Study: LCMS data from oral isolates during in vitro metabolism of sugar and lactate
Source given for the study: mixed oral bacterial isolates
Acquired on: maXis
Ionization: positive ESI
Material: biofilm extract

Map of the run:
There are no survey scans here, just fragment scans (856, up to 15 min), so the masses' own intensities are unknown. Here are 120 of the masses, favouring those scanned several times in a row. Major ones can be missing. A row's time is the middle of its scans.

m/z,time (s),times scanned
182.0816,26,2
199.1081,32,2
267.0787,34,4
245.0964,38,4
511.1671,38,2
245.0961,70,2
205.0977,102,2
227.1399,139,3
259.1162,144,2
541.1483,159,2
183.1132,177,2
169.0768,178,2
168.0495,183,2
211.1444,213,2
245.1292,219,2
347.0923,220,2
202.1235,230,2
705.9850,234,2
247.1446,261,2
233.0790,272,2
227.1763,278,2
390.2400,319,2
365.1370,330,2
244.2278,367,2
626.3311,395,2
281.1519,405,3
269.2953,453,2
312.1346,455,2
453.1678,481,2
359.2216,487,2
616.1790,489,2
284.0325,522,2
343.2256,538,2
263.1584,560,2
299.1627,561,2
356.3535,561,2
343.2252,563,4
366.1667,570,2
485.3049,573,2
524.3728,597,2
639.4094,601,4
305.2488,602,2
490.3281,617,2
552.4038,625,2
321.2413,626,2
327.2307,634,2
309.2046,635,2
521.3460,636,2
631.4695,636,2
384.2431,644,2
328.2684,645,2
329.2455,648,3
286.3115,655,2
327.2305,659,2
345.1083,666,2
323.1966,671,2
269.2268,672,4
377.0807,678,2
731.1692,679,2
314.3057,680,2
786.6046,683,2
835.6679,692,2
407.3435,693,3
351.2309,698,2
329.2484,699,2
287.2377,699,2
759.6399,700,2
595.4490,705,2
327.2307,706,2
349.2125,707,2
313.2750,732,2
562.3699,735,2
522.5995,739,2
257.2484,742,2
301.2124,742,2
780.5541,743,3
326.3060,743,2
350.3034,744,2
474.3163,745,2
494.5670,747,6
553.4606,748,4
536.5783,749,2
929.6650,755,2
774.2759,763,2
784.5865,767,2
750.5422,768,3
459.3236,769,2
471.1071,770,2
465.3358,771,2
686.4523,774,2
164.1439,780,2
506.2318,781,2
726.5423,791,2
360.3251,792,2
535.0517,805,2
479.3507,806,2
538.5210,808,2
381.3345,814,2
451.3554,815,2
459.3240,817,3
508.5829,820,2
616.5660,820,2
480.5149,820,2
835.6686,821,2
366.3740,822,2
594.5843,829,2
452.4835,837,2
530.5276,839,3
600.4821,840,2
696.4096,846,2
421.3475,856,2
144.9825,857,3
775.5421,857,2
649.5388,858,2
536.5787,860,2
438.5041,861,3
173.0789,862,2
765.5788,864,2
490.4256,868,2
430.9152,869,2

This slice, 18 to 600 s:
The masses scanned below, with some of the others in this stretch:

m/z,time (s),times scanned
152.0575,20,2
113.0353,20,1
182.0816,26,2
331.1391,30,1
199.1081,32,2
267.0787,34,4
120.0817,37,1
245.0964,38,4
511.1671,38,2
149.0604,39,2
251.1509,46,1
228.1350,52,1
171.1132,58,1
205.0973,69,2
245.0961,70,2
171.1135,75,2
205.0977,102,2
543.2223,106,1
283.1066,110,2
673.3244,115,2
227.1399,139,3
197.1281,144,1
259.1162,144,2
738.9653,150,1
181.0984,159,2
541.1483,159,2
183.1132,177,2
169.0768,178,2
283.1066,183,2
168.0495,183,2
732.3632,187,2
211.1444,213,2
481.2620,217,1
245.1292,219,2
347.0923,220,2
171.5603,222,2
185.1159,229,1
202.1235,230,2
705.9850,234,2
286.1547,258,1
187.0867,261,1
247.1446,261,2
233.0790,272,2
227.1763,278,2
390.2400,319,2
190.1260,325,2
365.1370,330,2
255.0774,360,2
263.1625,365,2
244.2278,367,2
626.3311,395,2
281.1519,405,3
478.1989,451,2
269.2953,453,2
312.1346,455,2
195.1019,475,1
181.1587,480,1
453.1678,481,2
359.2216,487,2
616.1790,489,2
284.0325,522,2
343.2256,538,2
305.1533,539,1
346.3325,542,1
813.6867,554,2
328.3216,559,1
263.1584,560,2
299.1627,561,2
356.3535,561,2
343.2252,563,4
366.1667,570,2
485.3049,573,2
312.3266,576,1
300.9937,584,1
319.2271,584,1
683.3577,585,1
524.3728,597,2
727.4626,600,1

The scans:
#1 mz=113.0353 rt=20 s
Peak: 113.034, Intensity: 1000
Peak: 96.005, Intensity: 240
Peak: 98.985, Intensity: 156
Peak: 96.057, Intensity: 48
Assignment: Ion formula C4H5N2O2+; adduct and structure open. This scan alone may not settle the call.

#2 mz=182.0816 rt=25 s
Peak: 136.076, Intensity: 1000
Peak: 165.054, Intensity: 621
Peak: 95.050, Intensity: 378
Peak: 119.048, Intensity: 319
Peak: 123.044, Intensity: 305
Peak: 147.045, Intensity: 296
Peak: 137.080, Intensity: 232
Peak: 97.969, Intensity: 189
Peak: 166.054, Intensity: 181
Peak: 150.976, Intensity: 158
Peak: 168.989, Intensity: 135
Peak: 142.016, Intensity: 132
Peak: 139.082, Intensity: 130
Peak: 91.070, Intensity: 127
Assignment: Ion formula C9H12NO3+; adduct and structure open. (p = 1.00).
Structure candidates for C9H11NO3 [M+H]+, most likely first:
- Tyrosine, NC(Cc1ccc(O)cc1)C(=O)O: 32%
- o-Tyrosine, NC(Cc1ccccc1O)C(=O)O: 7%
- 3-Hydroxyphenylalanine, NC(Cc1cccc(O)c1)C(=O)O: 5%
- other: 56%
Annotated peaks:
- 165.054 C9H9O3+ loss of NH3
- 147.045 C9H7O2+ loss of H2O + NH3
- 136.076 C8H10NO+ loss of CH2O2
- 123.044 C7H7O2+ loss of C2H5NO
- 119.048 C8H7O+ loss of CH5NO2
- 95.050 C6H7O+ loss of C3H5NO2

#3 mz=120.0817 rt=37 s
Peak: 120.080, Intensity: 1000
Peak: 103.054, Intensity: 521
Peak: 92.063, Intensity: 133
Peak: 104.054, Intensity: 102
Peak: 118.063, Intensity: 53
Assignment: Ion formula C8H10N+; adduct and structure open. (p = 0.99).
Annotated peaks:
- 120.080 precursor
- 103.054 C8H7+ loss of NH3

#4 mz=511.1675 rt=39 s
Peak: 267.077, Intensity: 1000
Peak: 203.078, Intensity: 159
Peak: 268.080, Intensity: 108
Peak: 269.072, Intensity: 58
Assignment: Ion formula probably C20H32N4NaO6S2+. (p = 0.88) Class: Carboxylic acids and derivatives.

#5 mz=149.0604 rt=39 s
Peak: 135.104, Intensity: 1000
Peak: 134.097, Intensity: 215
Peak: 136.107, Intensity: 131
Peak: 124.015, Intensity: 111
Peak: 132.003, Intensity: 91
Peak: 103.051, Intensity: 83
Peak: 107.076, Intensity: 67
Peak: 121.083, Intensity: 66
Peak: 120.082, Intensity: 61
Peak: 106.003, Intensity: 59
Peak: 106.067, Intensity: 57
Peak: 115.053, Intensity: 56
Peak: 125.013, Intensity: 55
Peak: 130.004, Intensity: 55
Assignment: Ion formula C9H9O2+; adduct and structure open. This scan alone may not settle the call. Some main peaks are unassigned, so the spectrum may be mixed.

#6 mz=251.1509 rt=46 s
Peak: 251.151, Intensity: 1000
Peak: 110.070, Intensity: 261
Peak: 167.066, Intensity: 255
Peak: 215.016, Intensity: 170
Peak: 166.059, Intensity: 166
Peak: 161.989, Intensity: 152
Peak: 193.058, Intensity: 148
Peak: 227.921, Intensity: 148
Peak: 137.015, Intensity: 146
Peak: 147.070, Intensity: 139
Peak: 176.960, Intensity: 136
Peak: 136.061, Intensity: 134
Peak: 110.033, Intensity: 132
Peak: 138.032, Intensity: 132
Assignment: Ion formula probably C12H19N4O2+. This scan alone may not settle the call. Some main peaks are unassigned, so the spectrum may be mixed.

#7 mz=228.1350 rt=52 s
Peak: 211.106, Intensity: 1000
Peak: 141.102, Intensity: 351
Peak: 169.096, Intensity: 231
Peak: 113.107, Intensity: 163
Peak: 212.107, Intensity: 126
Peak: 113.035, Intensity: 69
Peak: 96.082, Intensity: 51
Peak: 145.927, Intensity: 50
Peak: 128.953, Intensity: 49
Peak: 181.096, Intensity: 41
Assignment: C10H18N3O3+; most likely C10H17N3O3 as [M+H]+. No structure assigned. (p = 0.84). Class: Carboxylic acids and derivatives.
Structure candidates for C10H17N3O3 [M+H]+, most likely first:
- Cordycedipeptide A, CCC(C)C1NC(=O)C(CC(N)=O)NC1=O: 39%
- CC(C)CC1NC(=O)C(CC(N)=O)NC1=O: 20%
- other: 41%
Annotated peaks:
- 211.106 C10H15N2O3+ loss of NH3
- 181.096 C9H13N2O2+ loss of CH5NO
- 169.096 C8H13N2O2+ loss of C2H5NO
- 141.102 C7H13N2O+ loss of C3H5NO2
- 113.107 C6H13N2+
- 113.035 C4H5N2O2+
- 96.082 C6H10N+

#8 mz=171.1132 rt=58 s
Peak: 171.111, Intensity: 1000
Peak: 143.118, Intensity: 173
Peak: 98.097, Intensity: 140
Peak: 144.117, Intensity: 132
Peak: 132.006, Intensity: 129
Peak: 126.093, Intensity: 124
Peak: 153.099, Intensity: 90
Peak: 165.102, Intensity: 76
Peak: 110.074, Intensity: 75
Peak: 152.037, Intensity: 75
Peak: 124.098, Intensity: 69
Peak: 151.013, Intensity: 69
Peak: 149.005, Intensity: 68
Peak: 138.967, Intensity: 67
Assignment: C8H15N2O2+; most likely C8H14N2O2 as [M+H]+. No structure assigned.

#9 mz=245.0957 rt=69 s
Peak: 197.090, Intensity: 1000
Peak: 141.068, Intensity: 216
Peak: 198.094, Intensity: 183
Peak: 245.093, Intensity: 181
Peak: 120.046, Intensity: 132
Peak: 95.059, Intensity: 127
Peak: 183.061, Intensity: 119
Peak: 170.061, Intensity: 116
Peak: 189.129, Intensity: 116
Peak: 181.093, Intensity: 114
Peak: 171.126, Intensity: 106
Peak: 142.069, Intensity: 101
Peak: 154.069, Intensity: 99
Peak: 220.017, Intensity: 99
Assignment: [M+H]+ of C10H16N2O3S; a weak lead is CSCCC1NC(=O)C2CC(O)CN2C1=O or something close to it. This scan alone may not settle the call. (p = 0.55).
Annotated peaks:
- 245.093 precursor
- 197.090 C9H13N2O3+ loss of CH4S
- 154.069 C8H12NS+ loss of C2H5NO3
- 95.059 C5H7N2+

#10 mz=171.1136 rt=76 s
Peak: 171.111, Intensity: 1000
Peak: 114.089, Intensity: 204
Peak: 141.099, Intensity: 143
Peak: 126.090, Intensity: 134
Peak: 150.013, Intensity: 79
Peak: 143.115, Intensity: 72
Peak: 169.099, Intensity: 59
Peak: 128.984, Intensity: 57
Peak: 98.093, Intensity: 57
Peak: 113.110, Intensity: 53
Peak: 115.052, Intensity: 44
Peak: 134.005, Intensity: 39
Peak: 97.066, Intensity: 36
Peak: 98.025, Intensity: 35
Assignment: C8H15N2O2+; most likely C8H14N2O2 as [M+H]+. No structure assigned.

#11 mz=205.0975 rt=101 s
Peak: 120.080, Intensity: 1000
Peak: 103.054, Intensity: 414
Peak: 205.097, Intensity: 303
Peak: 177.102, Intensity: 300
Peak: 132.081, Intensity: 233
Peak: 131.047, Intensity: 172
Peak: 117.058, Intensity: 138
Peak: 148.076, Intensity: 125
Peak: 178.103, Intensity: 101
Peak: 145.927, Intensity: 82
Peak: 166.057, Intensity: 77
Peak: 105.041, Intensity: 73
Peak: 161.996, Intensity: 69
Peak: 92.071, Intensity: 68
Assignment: C11H13N2O2+; most likely C11H12N2O2 as [M+H]+. No structure assigned. (p = 0.79).
Annotated peaks:
- 205.097 precursor
- 177.102 C10H13N2O+ loss of CO
- 148.076 C9H10NO+ loss of C2H3NO
- 132.081 C9H10N+ loss of C2H3NO2
- 131.047 C9H7O+ loss of C2H6N2O
- 120.080 C8H10N+ loss of C3H3NO2
- 103.054 C8H7+

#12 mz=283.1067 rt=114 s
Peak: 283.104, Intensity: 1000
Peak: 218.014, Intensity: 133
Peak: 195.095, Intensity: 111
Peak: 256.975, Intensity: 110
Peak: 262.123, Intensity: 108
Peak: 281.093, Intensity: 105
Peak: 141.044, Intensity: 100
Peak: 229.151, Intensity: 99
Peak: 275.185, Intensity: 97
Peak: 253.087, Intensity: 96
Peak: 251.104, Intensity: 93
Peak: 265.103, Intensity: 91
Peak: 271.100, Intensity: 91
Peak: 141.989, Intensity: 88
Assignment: Ion formula C14H16N2NaO3+; adduct and structure open. Another ion of the same compound would help confirm this.

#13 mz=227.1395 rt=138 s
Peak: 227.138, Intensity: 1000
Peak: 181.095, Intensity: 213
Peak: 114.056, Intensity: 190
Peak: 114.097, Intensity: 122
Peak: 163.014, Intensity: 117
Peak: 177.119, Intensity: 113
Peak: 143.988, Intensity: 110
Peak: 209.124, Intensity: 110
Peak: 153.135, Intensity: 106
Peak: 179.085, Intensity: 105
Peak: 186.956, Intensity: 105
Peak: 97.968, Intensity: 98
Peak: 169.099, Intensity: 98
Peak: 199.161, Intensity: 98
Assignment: Ion formula C11H19N2O3+; adduct and structure open. This scan alone may not settle the call.

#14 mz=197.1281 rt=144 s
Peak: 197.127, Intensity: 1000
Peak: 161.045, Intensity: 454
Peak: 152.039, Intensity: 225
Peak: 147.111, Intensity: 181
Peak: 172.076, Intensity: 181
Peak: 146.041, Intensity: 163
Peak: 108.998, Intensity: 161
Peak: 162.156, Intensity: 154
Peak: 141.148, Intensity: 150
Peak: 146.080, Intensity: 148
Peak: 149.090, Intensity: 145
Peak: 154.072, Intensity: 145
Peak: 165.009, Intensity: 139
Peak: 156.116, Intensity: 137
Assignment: No annotation.

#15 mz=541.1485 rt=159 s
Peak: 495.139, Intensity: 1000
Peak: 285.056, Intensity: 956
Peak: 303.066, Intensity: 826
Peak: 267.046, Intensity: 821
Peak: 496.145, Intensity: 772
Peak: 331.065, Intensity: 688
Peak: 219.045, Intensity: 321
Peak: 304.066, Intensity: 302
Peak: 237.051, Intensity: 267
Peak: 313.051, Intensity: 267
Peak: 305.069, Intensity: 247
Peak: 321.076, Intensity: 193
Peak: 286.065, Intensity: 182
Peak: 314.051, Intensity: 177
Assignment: Losses from the precursor: CH2O2 to 495.139. Candidate ion formulas, none certain: C26H25N2O11+, score 0.15; C19H29N2O16+, score 0.09.

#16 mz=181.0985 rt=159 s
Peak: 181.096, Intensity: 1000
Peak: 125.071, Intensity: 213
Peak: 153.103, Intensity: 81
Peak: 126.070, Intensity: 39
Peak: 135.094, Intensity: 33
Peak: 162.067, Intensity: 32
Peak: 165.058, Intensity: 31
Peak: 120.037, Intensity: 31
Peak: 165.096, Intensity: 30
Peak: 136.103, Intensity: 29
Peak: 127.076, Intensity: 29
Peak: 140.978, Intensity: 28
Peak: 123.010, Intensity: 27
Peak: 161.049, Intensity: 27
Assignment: Ion formula probably C9H13N2O2+. May be an in-source fragment.

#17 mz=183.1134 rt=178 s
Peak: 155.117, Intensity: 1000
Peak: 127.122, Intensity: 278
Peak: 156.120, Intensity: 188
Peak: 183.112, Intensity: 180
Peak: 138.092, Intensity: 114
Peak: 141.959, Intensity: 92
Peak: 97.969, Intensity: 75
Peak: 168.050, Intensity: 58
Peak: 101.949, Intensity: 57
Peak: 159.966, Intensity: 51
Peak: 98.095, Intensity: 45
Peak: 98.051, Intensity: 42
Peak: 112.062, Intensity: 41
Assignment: Ion formula probably C9H15N2O2+. (p = 0.64).
Structure candidates for C9H14N2O2 [M+H]+, most likely first:
- Cyclo(dehydroala-Leu), C=C1NC(=O)C(CC(C)C)NC1=O: 15%
- other: 85%
Annotated peaks:
- 183.112 precursor
- 155.117 C8H15N2O+ loss of CO
- 138.092 C8H12NO+ loss of CH3NO
- 127.122 C7H15N2+ loss of C2O2
- 98.095 C6H12N+ loss of C3H3NO2

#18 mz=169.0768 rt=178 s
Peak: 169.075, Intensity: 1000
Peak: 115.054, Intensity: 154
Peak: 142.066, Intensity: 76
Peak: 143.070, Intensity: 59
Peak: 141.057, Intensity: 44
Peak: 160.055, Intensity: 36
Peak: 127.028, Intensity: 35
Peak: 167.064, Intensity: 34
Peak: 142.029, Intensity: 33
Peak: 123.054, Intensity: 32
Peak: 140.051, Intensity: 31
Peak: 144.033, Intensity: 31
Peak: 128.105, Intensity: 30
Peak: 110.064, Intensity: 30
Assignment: C11H9N2+; most likely C11H8N2 as [M+H]+. No structure assigned.

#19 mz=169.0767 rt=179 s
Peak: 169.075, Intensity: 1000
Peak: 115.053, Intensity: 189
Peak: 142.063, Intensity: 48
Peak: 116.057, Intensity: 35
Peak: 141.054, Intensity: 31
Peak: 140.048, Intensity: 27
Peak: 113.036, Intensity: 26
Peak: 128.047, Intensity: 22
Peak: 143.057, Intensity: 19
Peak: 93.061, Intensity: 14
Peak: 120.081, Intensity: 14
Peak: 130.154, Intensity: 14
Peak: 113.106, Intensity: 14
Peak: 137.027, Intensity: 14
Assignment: C11H9N2+; most likely C11H8N2 as [M+H]+. No structure assigned. (p = 0.94).
Annotated peaks:
- 169.075 precursor
- 140.048 C10H6N+ loss of CH3N
- 115.053 C9H7+ loss of C2H2N2

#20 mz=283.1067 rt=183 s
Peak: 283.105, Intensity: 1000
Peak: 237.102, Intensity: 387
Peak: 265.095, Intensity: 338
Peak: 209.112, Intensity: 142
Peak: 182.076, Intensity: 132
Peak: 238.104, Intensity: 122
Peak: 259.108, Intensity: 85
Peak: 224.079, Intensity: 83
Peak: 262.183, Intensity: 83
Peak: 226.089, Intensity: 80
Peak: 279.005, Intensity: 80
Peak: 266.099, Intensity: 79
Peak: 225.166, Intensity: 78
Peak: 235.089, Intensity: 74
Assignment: Ion formula probably C16H15N2O3+. This scan alone may not settle the call.

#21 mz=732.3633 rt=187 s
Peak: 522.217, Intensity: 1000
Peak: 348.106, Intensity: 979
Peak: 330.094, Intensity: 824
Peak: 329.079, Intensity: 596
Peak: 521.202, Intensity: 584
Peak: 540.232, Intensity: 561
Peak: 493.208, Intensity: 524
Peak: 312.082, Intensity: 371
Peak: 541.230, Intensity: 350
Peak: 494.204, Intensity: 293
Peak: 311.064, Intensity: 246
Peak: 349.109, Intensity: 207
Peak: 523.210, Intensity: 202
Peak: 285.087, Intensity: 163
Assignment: Candidate ion formulas, none certain: C38H54NO13+, score 0.15.

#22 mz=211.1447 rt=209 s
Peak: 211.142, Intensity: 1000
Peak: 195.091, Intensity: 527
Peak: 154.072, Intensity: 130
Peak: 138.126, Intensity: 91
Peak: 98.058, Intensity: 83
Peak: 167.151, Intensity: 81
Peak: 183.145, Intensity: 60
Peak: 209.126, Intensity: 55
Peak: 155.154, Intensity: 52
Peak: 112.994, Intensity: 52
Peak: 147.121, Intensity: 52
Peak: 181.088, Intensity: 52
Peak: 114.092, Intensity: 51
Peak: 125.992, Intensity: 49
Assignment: Ion formula probably C11H19N2O2+.

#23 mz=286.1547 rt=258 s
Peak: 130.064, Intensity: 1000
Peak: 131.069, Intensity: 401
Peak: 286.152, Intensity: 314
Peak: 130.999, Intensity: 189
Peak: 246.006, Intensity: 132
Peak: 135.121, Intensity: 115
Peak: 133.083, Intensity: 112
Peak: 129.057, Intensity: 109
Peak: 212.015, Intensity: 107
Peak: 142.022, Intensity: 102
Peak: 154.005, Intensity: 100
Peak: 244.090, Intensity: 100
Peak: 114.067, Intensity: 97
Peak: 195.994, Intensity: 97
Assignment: C16H20N3O2+; most likely C16H19N3O2 as [M+H]+. No structure assigned. This scan alone may not settle the call. (p = 0.74).
Annotated peaks:
- 286.152 precursor
- 130.064 C9H8N+
- 114.067 C4H8N3O+

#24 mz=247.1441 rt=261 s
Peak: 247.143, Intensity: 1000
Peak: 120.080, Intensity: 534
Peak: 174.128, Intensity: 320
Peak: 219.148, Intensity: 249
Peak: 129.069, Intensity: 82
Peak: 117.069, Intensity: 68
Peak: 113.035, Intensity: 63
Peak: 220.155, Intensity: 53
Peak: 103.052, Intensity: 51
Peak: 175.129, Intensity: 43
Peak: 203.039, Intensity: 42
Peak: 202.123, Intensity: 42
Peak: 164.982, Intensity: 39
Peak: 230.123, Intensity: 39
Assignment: Ion formula probably C14H19N2O2+. (p = 0.81).
Annotated peaks:
- 247.143 precursor
- 219.148 C13H19N2O+ loss of CO
- 202.123 C13H16NO+ loss of CH3NO
- 174.128 C12H16N+ loss of C2H3NO2
- 129.069 C10H9+
- 120.080 C8H10N+
- 117.069 C9H9+
- 113.035 C4H5N2O2+
- 103.052 C3H7N2O2+

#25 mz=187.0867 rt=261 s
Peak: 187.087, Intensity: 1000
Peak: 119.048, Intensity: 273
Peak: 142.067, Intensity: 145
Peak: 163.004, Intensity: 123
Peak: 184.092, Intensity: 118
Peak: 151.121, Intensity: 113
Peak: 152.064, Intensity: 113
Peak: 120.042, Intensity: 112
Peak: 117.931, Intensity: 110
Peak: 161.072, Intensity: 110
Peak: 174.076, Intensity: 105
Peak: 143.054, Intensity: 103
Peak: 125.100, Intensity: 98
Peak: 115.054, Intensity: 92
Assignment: No confident match or formula.

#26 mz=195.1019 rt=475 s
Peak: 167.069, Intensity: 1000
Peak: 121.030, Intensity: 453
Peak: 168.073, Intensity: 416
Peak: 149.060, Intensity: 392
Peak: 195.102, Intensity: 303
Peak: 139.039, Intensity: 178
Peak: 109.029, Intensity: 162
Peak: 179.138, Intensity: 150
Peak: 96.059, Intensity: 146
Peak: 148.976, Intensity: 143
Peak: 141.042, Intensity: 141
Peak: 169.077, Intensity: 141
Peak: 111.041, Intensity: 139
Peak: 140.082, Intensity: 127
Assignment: C11H15O3+; most likely C11H14O3 as [M+H]+. No structure assigned. (p = 0.91).
Structure candidates for C11H14O3 [M+H]+, most likely first:
- Butyl paraben, CCCCOC(=O)c1ccc(O)cc1: 20%
- Ethyl 4-ethoxybenzoate, CCOC(=O)c1ccc(OCC)cc1: 12%
- other: 68%
Annotated peaks:
- 195.102 precursor
- 167.069 C9H11O3+ loss of C2H4
- 149.060 C9H9O2+ loss of C2H6O
- 139.039 C7H7O3+ loss of C4H8
- 121.030 C7H5O2+ loss of C4H10O
- 109.029 C6H5O2+ loss of C5H10O

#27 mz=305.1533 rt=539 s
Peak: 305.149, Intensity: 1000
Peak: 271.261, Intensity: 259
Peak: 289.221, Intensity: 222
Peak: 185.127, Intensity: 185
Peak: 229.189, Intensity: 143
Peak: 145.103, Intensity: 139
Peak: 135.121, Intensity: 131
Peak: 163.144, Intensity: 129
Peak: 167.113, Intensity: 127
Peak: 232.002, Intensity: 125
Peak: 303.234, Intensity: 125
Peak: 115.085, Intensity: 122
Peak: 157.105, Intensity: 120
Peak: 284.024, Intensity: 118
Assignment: Small ions: 115.085 C5H11N2O+.

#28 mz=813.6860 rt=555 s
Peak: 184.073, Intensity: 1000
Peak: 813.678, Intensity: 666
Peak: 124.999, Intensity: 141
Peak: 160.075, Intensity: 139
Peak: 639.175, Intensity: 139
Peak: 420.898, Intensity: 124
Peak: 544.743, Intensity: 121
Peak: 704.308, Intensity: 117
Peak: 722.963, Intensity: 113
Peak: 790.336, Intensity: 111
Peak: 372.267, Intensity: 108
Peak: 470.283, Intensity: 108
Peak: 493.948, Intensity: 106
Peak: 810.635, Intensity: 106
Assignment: Probably SM 42:2;O2, C47H93N2O6P, as [M+H]+. (p = 0.74).
Annotated peaks:
- 813.678 precursor
- 184.073 C5H15NO4P+
- 160.075 C10H10NO+

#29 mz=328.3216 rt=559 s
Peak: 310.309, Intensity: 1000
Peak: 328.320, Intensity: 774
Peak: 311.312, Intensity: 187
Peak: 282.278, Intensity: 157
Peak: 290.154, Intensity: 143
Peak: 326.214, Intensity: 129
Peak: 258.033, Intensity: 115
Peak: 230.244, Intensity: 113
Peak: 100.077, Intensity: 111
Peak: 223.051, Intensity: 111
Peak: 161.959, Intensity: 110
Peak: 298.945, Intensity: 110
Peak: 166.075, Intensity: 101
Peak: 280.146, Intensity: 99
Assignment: Ion formula C20H42NO2+; adduct and structure open. (p = 0.92).
Structure candidates for C20H41NO2 [M+H]+, most likely first:
- N,N-Dimethylsphingosine, CCCCCCCCCCCCCC=CC(O)C(CO)N(C)C: 6%
- other: 94%
Annotated peaks:
- 328.320 precursor
- 310.309 C20H40NO+ loss of H2O
- 282.278 C18H36NO+ loss of C2H6O
- 100.077 C5H10NO+

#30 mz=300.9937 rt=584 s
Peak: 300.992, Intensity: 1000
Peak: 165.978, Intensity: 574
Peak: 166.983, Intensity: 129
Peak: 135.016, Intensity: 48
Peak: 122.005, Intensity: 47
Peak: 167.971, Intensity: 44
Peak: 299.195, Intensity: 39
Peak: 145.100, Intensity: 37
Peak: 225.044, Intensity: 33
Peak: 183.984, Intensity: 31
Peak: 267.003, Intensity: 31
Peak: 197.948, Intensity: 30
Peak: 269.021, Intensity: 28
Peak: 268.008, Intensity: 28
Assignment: C14H9N2S3+; most likely C14H8N2S3 as [M+H]+. No structure assigned. (p = 0.92).
Annotated peaks:
- 300.992 precursor
- 269.021 C14H9N2S2+ loss of S
- 197.948 C7H4NS3+
- 165.978 C7H4NS2+
- 122.005 C6H4NS+

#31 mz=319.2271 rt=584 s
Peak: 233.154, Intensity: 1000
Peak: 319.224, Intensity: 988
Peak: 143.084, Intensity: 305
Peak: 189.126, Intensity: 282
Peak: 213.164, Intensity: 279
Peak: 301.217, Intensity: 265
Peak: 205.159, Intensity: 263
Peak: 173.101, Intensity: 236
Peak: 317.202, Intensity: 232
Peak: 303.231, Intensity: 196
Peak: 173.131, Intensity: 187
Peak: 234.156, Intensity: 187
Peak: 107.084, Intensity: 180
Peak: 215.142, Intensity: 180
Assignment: Ion formula C20H31O3+; adduct and structure open. (p = 0.98).
Annotated peaks:
- 319.224 precursor
- 301.217 C20H29O2+ loss of H2O
- 233.154 C15H21O2+ loss of C5H10O
- 215.142 C15H19O+
- 213.164 C16H21+
- 205.159 C14H21O+
- 189.126 C13H17O+
- 173.131 C13H17+
- 143.084 C11H11+
- 107.084 C8H11+

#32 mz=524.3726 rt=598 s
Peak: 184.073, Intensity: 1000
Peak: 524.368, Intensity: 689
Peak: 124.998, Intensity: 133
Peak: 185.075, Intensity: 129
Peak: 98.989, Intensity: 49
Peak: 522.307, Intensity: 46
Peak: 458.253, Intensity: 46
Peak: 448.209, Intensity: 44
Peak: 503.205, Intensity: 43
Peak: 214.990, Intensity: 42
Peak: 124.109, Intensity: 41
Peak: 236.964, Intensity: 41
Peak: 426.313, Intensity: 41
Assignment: Ion formula C26H55NO7P+; adduct and structure open. (p = 0.99).
Annotated peaks:
- 524.368 precursor
- 426.313 C24H45NO3P+
- 124.998 C2H6O4P+

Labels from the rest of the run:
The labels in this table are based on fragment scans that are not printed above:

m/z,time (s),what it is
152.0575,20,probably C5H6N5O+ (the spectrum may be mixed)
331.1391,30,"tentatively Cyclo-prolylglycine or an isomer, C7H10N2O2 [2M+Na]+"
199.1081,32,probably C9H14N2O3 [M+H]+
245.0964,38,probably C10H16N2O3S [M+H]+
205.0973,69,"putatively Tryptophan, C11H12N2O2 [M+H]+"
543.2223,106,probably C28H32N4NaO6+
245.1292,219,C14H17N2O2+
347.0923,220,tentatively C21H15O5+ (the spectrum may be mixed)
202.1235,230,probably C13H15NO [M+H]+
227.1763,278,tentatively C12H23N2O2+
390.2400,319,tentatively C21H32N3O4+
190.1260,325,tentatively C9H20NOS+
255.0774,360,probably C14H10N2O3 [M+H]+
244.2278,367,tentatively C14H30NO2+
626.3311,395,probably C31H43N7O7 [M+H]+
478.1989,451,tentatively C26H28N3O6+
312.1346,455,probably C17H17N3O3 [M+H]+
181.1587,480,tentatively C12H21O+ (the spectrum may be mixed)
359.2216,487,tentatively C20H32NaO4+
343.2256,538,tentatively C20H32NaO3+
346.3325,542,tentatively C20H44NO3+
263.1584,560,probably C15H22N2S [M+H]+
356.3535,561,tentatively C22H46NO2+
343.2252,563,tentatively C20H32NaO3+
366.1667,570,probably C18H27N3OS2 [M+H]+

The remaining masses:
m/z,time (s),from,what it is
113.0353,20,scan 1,probably C4H5N2O2+
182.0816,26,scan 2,C9H12NO3+
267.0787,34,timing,probably [M+Na]+ of the molecule that gives 245.0964 (C10H16N2O3S)
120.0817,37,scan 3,C8H10N+
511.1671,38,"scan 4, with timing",probably [2M+Na]+ of the molecule that gives 245.0964 (C10H16N2O3S)
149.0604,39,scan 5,probably C9H9O2+ (the spectrum may be mixed)
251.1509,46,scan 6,tentatively C12H19N4O2+ (the spectrum may be mixed)
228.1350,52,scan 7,probably C10H17N3O3 [M+H]+
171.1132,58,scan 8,probably C8H14N2O2 [M+H]+
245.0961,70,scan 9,"tentatively CSCCC1NC(=O)C2CC(O)CN2C1=O or an isomer, C10H16N2O3S [M+H]+"
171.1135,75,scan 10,probably C8H14N2O2 [M+H]+
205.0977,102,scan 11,probably C11H12N2O2 [M+H]+
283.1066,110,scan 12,probably C14H16N2NaO3+
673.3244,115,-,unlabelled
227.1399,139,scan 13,probably C11H19N2O3+
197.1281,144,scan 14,unlabelled
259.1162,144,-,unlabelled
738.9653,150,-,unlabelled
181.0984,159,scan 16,tentatively C9H13N2O2+
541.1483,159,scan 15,unlabelled
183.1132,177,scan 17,tentatively C9H15N2O2+
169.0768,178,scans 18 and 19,probably C11H8N2 [M+H]+
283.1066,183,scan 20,tentatively C16H15N2O3+
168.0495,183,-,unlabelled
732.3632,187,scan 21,unlabelled
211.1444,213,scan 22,tentatively C11H19N2O2+
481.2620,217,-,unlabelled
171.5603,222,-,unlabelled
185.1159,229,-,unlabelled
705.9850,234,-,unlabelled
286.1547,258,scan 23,probably C16H19N3O2 [M+H]+
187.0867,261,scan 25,unlabelled
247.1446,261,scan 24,tentatively C14H19N2O2+
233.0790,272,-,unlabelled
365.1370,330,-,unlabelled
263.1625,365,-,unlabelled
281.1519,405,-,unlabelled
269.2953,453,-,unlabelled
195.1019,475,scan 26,probably C11H14O3 [M+H]+
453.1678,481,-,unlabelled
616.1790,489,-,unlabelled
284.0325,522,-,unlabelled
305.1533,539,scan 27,unlabelled
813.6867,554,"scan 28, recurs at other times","likely SM 42:2;O2, C47H93N2O6P [M+H]+ (perhaps background, or a peak's tail)"
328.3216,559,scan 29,C20H42NO2+
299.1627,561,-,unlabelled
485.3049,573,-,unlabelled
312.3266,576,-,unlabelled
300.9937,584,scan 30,probably C14H8N2S3 [M+H]+
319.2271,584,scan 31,C20H31O3+
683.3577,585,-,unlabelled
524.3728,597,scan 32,C26H55NO7P+
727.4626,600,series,"probably an ethoxylated polymer, one of a series 44.026 Da apart in neutral mass"

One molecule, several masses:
- At 38 s, 3 masses probably come from one molecule, C10H16N2O3S: 245.0964 [M+H]+, 267.0787 [M+Na]+ and 511.1671 [2M+Na]+.